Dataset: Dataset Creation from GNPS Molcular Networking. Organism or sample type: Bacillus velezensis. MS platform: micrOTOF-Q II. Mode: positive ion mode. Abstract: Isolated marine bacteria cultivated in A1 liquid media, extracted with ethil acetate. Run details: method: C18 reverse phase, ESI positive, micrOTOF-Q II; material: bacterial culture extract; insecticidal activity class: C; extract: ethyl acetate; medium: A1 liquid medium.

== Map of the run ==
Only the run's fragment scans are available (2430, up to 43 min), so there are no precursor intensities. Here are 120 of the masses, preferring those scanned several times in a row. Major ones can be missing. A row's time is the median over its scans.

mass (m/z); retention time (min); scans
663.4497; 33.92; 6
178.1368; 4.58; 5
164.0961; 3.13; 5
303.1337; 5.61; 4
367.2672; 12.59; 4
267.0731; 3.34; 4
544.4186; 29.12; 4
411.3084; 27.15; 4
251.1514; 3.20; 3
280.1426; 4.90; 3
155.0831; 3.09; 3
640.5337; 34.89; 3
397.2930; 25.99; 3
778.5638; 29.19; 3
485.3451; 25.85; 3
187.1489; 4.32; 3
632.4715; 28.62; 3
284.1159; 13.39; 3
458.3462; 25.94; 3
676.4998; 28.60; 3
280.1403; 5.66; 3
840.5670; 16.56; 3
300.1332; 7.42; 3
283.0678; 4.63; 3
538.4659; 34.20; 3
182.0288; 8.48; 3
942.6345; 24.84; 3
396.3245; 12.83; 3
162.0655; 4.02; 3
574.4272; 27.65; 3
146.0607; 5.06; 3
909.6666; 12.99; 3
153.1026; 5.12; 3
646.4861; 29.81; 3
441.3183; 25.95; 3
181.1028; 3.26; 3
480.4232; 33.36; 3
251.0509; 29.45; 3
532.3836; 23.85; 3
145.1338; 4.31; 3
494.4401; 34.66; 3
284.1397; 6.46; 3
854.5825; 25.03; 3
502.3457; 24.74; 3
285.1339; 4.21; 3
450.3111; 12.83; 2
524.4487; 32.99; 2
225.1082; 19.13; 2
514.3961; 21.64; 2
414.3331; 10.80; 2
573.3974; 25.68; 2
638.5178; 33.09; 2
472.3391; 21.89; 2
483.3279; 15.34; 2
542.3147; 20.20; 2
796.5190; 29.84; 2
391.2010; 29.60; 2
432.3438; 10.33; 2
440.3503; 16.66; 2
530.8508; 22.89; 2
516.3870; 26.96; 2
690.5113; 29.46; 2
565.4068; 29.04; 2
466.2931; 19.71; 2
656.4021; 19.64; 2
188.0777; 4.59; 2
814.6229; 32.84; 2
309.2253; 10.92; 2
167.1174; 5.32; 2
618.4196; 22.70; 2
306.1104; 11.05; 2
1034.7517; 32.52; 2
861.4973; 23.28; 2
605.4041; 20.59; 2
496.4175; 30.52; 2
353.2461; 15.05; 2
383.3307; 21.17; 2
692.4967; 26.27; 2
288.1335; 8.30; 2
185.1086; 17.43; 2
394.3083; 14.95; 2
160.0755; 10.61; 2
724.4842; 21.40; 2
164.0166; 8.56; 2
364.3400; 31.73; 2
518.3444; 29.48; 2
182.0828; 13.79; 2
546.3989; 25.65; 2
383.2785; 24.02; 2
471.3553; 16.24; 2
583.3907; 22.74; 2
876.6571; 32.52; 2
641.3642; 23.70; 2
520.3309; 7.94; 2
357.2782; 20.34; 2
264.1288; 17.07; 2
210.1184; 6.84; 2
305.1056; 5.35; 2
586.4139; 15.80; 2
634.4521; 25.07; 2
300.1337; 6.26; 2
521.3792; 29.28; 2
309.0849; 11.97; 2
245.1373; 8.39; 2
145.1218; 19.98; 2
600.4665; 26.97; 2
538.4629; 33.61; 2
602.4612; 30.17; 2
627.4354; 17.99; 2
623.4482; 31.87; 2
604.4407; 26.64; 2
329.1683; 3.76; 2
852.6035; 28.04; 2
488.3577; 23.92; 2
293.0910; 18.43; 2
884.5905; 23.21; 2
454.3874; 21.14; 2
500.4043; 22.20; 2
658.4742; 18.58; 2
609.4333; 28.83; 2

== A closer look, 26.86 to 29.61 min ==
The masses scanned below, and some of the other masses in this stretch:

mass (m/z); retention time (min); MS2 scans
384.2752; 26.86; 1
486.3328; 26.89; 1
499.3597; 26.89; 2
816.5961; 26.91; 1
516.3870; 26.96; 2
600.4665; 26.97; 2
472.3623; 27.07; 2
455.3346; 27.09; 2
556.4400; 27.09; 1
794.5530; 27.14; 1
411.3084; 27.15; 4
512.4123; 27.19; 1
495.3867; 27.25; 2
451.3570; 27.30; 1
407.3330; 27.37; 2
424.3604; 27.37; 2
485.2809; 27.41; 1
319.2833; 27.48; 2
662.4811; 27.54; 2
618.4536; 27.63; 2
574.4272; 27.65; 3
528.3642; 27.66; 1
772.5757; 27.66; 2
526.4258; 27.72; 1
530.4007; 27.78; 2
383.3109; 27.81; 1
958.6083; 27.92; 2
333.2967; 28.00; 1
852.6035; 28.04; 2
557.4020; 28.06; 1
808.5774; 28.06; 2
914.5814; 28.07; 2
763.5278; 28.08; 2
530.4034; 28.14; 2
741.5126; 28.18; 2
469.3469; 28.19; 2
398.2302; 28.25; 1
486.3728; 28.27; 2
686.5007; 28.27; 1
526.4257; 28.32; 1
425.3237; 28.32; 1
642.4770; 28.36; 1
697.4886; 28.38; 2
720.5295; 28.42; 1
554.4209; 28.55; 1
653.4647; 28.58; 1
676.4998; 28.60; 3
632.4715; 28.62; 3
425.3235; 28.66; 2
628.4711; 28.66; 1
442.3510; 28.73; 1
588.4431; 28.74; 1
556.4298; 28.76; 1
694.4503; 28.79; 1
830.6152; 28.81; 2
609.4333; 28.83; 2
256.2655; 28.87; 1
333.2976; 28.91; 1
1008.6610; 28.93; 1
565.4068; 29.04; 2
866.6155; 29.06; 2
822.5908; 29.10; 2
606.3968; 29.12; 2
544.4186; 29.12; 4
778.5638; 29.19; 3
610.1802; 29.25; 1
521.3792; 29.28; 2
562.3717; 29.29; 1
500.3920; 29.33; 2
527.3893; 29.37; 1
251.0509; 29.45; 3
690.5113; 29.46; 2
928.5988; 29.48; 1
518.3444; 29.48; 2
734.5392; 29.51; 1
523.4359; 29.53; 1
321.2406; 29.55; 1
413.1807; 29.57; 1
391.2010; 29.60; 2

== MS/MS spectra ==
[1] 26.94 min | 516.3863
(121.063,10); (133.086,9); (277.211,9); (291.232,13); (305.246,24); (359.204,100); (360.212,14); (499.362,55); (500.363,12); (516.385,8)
Ion C28H54NO7+, likely [M+NH4]+ of C28H50O7; structure open. Estimated probability 0.96.
Annotated peaks: 516.385: precursor | 499.362: C28H51O7+ (loss of NH3) | 359.204: C18H31O7+ | 121.063: C8H9O+
Possible structures for C28H50O7 [M+NH4]+ (probability): CCCCCCCCCCc1ccc(OCCOCCOCCOCCOCCOCCO)cc1, p=0.19 | not listed, p=0.81

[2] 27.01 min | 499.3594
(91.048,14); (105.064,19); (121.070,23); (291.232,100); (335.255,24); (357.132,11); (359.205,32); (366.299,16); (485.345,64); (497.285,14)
Elutes with scan 1, and the two masses fit one molecule, C28H50O7, as [M+NH4]+ there and [M+H]+ here. The ion is then C28H51O7+.
Annotated peaks: 485.345: C27H49O7+ (loss of CH2) | 359.205: C18H31O7+ | 335.255: C21H35O3+ | 291.232: C19H31O2+

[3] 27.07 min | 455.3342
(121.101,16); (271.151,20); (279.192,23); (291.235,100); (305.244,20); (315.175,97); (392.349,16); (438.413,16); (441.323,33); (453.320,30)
Ion formula probably C26H47O6+. This ion alone may not settle the call.

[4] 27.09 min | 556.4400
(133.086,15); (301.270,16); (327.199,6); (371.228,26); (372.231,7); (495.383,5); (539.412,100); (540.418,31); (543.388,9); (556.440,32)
Ion C28H62NO9+, likely [M+NH4]+ of C28H58O9; structure open. Estimated probability 0.98. Class: Organooxygen compounds.
Annotated peaks: 556.440: precursor | 539.412: C28H59O9+ (loss of NH3) | 495.383: C26H55O8+ (loss of C2H7NO) | 371.228: C16H35O9+ | 327.199: C14H31O8+ | 301.270: C18H37O3+ | 133.086: C6H13O3+
Possible structures for C28H58O9 [M+NH4]+ (probability): Octaethylene glycol monododecyl ether, CCCCCCCCCCCCOCCOCCOCCOCCOCCOCCOCCOCCO, p=0.53 | not listed, p=0.47

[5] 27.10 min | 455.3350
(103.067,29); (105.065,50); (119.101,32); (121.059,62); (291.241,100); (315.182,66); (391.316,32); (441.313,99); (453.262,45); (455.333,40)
Ion formula probably C26H47O6+. This ion alone may not settle the call. Much of the strong signal is not assigned to this ion.

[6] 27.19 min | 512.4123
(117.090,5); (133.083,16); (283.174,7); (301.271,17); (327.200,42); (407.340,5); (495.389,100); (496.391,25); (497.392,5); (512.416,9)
Ion C26H58NO8+, likely [M+NH4]+ of C26H54O8; structure open. Estimated probability 0.97. Class: Organooxygen compounds.
Annotated peaks: 512.416: precursor | 495.389: C26H55O8+ (loss of NH3) | 327.200: C14H31O8+ | 283.174: C12H27O7+ | 117.090: C6H13O2+
Possible structures for C26H54O8 [M+NH4]+ (probability): Dodecylheptaglycol, CCCCCCCCCCCCOCCOCCOCCOCCOCCOCCOCCO, p=0.57 | not listed, p=0.43

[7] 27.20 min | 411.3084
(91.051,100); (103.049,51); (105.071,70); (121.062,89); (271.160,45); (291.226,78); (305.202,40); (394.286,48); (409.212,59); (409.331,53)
Ion formula probably C24H43O5+. This ion alone may not settle the call. Much of the strong signal is not assigned to this ion.

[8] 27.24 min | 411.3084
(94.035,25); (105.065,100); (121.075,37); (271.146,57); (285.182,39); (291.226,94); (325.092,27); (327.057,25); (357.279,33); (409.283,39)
Ion formula probably C24H43O5+. This ion alone may not settle the call. Much of the strong signal is not assigned to this ion.

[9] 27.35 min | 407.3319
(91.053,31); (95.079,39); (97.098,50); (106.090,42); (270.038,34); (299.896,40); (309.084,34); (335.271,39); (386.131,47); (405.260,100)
Ion formula probably C22H47O6+. This ion alone may not settle the call. Much of the strong signal is not assigned to this ion.

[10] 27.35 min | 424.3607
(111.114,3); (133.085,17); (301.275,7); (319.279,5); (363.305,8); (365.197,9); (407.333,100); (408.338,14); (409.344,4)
[M+NH4]+ of C22H46O6; a weak lead is Laureth-5, CCCCCCCCCCCCOCCOCCOCCOCCOCCO or something close to it. Estimated probability 0.65. Class: Organooxygen compounds.
Annotated peaks: 407.333: C22H47O6+ (loss of NH3) | 363.305: C20H43O5+ (loss of C2H7NO)

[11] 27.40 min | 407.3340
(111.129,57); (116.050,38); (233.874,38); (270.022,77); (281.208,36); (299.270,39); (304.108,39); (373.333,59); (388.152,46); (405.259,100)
Elutes with scan 10, and the two masses fit one molecule, C22H46O6, as [M+NH4]+ there and [M+H]+ here. So this ion is probably C22H47O6+.

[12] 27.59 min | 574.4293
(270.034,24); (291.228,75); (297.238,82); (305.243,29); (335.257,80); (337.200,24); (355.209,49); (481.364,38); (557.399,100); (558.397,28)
Mass differences fit NH3 to 557.399.

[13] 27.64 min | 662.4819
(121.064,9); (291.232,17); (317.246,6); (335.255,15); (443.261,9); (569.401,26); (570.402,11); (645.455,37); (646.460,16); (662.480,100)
Ion C35H68NO10+, likely [M+NH4]+ of C35H64O10; structure open. Estimated probability 0.78.
Annotated peaks: 662.480: precursor | 645.455: C35H65O10+ (loss of NH3) | 569.401: C32H57O8+ | 335.255: C21H35O3+ | 317.246: C21H33O2+ | 291.232: C19H31O2+ | 121.064: C8H9O+

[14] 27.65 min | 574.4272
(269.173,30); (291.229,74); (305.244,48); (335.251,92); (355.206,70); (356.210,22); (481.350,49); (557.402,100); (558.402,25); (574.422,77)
Ion formula probably C31H60NO8+. Estimated probability 0.56.
Annotated peaks: 574.422: precursor | 558.402: C30H56NO8+ (loss of CH4) | 557.402: C31H57O8+ (loss of NH3) | 481.350: C28H49O6+ | 305.244: C20H33O2+ | 291.229: C19H31O2+ | 269.173: C15H25O4+

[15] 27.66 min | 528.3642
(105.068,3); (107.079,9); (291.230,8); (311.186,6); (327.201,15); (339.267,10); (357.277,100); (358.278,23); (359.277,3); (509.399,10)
Ion formula probably C32H50NO5+. Estimated probability 0.61.
Annotated peaks: 357.277: C24H37O2+ | 339.267: C24H35O+ | 291.230: C19H31O2+

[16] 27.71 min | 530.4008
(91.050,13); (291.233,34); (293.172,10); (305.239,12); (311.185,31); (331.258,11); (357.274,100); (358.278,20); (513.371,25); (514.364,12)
Candidate ion formulas, none certain: C31H52N3O4+, score 0.09. Mass differences fit NH3 to 513.371.

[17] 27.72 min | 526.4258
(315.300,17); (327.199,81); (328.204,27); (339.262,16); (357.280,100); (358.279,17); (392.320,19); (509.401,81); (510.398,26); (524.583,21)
Ion formula probably C27H60NO8+. A better scan would help confirm this.

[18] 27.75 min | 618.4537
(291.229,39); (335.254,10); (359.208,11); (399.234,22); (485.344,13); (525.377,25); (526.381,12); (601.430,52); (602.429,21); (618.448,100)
Ion formula probably C33H64NO9+. Estimated probability 0.82.
Annotated peaks: 618.448: precursor | 602.429: C32H60NO9+ (loss of CH4) | 601.430: C33H61O9+ (loss of NH3) | 525.377: C30H53O7+ | 485.344: C27H49O7+ | 359.208: C18H31O7+ | 335.254: C21H35O3+ | 291.229: C19H31O2+

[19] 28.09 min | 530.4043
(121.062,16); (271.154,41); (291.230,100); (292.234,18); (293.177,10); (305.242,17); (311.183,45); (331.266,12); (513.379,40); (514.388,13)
Ion formula probably C29H56NO7+. Estimated probability 0.78.
Annotated peaks: 513.379: C29H53O7+ (loss of NH3) | 291.230: C19H31O2+ | 271.154: C14H23O5+

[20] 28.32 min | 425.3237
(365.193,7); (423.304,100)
Candidate ion formulas, none certain: C25H45O5+, score 0.20.

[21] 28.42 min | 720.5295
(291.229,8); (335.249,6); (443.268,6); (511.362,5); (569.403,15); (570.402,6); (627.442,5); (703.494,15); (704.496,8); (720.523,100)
Mass differences fit NH3 to 703.494.

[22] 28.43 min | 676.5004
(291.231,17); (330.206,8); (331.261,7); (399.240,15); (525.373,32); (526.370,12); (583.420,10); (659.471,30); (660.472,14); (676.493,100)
Ion formula probably C36H70NO10+. Estimated probability 0.73.
Annotated peaks: 676.493: precursor | 659.471: C36H67O10+ (loss of NH3) | 583.420: C33H59O8+ | 331.261: C22H35O2+ | 330.206: C20H28NO3+ | 291.231: C19H31O2+

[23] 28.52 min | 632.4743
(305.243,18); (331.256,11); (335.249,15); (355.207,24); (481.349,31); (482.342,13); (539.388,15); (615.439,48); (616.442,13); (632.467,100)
Ion formula probably C34H66NO9+.

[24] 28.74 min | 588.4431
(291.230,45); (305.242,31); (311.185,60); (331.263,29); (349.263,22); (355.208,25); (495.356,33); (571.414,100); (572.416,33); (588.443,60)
Candidate ion formulas, none certain: C34H58N3O5+, score 0.14. Mass differences fit NH3 to 571.414.

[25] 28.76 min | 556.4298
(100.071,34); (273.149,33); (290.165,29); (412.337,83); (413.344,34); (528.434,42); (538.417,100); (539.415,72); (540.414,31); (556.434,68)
Mass differences fit H2O to 538.417, CO to 528.434.

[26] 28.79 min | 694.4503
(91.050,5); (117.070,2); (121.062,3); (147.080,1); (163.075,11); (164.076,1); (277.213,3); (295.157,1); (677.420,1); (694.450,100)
Mass differences fit NH3 to 677.420. Fragments with one fitting formula: 117.070 C9H9+.

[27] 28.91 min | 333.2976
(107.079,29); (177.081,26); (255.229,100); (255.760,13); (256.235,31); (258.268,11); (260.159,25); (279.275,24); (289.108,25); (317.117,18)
Fragments with one fitting formula: 107.079 C3H11N2O2+.

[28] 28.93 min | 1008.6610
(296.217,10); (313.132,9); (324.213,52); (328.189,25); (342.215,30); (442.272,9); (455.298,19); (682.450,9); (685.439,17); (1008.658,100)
Ion C51H90N7O13+, likely [M+H]+ of C51H89N7O13; structure open. Estimated probability 0.71.
Possible structures for C51H89N7O13 [M+H]+ (probability): Surfactin A, CC(C)CCCCCCCC1CC(=O)NC(CCC(=O)O)C(=O)NC(CC(C)C)C(=O)NC(CC(C)C)C(=O)NC(C(C)C)C(=O)NC(CC(=O)O)C(=O)NC(CC(C)C)C(=O)NC(CC(C)C)C(=O)O1, p=0.22 | Gageostatin C, CCC(C)CC(C)CCCC=CC(=O)NC(CCC(=O)O)C(=O)NC(CC(C)C)C(=O)NC(CC(C)C)C(=O)NC(C(=O)NC(CC(=O)O)C(=O)NC(CC(C)C)C(=O)NC(CC(C)C)C(=O)O)C(C)C, p=0.15 | CCC(C)CCCCCCC1CC(=O)NC(CCC(=O)O)C(=O)NC(CC(C)C)C(=O)NC(CC(C)C)C(=O)NC(C(C)C)C(=O)NC(CC(=O)O)C(=O)NC(CC(C)C)C(=O)NC(CC(C)C)C(=O)O1, p=0.05 | not listed, p=0.58

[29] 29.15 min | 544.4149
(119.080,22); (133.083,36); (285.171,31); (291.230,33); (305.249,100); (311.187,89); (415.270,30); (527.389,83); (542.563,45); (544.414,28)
Ion formula probably C30H58NO7+.

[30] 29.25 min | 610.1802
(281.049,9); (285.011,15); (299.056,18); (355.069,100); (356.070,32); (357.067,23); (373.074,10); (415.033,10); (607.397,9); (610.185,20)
Likely siloxane background ion. Estimated probability 0.95.

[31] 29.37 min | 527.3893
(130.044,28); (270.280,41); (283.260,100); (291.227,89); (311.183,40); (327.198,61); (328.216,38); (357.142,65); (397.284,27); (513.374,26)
Ion formula probably C30H55O7+. This ion alone may not settle the call.

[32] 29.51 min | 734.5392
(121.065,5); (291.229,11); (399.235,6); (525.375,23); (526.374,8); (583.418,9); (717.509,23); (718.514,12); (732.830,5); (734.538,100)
Candidate ion formulas, none certain: C46H72NO6+, score 0.15. Mass differences fit NH3 to 717.509.

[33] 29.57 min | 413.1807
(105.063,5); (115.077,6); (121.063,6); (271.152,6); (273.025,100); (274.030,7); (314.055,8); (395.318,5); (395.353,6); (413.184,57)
Ion C22H31NaO4P+, likely [M+Na]+ of C22H31O4P; structure open. Estimated probability 0.89. Class: Organic phosphoric acids and derivatives. This ion alone may not settle the call.
Annotated peaks: 413.184: precursor | 273.025: C12H11NaO4P+

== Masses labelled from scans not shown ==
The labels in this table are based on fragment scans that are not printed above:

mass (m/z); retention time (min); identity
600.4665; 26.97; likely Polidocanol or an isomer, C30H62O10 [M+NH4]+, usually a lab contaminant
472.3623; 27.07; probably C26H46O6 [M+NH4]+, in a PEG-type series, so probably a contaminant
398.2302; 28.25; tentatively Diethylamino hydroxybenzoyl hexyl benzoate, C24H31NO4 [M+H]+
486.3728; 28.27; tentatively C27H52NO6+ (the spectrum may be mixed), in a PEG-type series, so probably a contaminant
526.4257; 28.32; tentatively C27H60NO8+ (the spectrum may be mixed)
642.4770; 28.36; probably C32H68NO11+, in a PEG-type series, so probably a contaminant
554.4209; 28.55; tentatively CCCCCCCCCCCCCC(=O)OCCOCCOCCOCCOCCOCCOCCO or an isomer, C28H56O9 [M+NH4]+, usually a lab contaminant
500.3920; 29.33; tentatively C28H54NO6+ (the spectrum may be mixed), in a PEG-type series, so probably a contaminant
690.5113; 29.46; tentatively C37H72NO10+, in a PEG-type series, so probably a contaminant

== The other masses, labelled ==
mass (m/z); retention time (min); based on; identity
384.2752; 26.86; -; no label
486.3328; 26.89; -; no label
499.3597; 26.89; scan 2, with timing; probably [M+H]+ of the molecule that gives 516.3870 (C28H50O7), in a PEG-type series, so probably a contaminant
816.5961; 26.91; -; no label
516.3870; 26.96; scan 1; probably C28H50O7 [M+NH4]+, in a PEG-type series, so probably a contaminant
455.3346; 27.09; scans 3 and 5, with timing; probably [M+H]+ of the molecule that gives 472.3623 (C26H46O6), in a PEG-type series, so probably a contaminant
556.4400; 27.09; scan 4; probably C28H58O9 [M+NH4]+
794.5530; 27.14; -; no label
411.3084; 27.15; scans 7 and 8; tentatively C24H43O5+ (the spectrum may be mixed)
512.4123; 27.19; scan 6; probably C26H54O8 [M+NH4]+
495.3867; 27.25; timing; probably [M+H]+ of the molecule that gives 512.4123 (C26H54O8)
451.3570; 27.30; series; likely an ethoxylated polymer, in a series with steps of C2H4O
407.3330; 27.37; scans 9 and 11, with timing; probably [M+H]+ of the molecule that gives 424.3604 (tentatively Laureth-5 or an isomer), usually a lab contaminant
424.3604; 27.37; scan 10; tentatively Laureth-5 or an isomer, C22H46O6 [M+NH4]+, usually a lab contaminant
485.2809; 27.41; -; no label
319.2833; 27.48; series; likely an ethoxylated polymer, in a series with steps of C2H4O
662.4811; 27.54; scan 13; probably C35H64O10 [M+NH4]+, in a PEG-type series, so probably a contaminant
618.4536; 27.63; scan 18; tentatively C33H64NO9+, in a PEG-type series, so probably a contaminant
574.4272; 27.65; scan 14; tentatively C31H60NO8+, in a PEG-type series, so probably a contaminant
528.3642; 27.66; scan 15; tentatively C32H50NO5+
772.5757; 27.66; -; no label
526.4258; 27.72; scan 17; tentatively C27H60NO8+
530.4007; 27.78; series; likely an ethoxylated polymer, in a series with steps of C2H4O
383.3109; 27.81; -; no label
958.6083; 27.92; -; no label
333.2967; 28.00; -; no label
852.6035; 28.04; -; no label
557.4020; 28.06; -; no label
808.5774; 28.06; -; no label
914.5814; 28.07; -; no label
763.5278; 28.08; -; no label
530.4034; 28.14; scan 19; tentatively C29H56NO7+, in a PEG-type series, so probably a contaminant
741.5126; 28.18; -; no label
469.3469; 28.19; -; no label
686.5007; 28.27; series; likely an ethoxylated polymer, in a series with steps of C2H4O
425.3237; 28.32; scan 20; no label
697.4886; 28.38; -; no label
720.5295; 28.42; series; likely an ethoxylated polymer, in a series with steps of C2H4O
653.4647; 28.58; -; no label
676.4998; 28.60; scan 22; tentatively C36H70NO10+, in a PEG-type series, so probably a contaminant
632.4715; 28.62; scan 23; tentatively C34H66NO9+, in a PEG-type series, so probably a contaminant
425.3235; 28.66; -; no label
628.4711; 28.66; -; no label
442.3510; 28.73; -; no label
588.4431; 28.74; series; likely an ethoxylated polymer, in a series with steps of C2H4O
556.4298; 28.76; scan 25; no label
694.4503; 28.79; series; likely an ethoxylated polymer, in a series with steps of C2H4O
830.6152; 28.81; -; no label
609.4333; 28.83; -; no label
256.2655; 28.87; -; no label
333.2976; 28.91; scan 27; no label
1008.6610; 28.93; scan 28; probably C51H89N7O13 [M+H]+
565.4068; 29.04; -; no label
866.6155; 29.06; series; likely an ethoxylated polymer, in a series with steps of C2H4O
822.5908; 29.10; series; likely an ethoxylated polymer, in a series with steps of C2H4O
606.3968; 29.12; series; likely an ethoxylated polymer, in a series with steps of C2H4O
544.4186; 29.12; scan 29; tentatively C30H58NO7+, in a PEG-type series, so probably a contaminant
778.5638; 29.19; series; likely an ethoxylated polymer, in a series with steps of C2H4O
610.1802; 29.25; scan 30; probably a siloxane background ion
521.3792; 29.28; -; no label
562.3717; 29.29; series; likely an ethoxylated polymer, in a series with steps of C2H4O
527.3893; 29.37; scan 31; tentatively C30H55O7+
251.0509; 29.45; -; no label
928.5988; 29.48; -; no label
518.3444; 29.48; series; likely an ethoxylated polymer, in a series with steps of C2H4O
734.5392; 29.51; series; likely an ethoxylated polymer, in a series with steps of C2H4O
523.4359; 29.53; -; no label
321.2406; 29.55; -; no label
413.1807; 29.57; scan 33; probably C22H31O4P [M+Na]+
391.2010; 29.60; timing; probably [M+H]+ of the molecule that gives 413.1807 (C22H31O4P)

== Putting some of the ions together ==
- At 26.96 min, 2 masses probably come from one molecule, C28H50O7, in a PEG-type series, so probably a contaminant: 516.3870 [M+NH4]+ and 499.3597 [M+H]+.
- At 27.07 min, 2 masses probably come from one molecule, C26H46O6, in a PEG-type series, so probably a contaminant: 472.3623 [M+NH4]+ and 455.3346 [M+H]+.
- At 27.19 min, 2 masses probably come from one molecule, C26H54O8: 512.4123 [M+NH4]+ and 495.3867 [M+H]+.
- At 27.37 min, 2 masses probably come from one molecule, tentatively Laureth-5 or an isomer (C22H46O6), usually a lab contaminant: 424.3604 [M+NH4]+ and 407.3330 [M+H]+.
- At 29.57 min, 2 masses probably come from one molecule, C22H31O4P: 413.1807 [M+Na]+ and 391.2010 [M+H]+.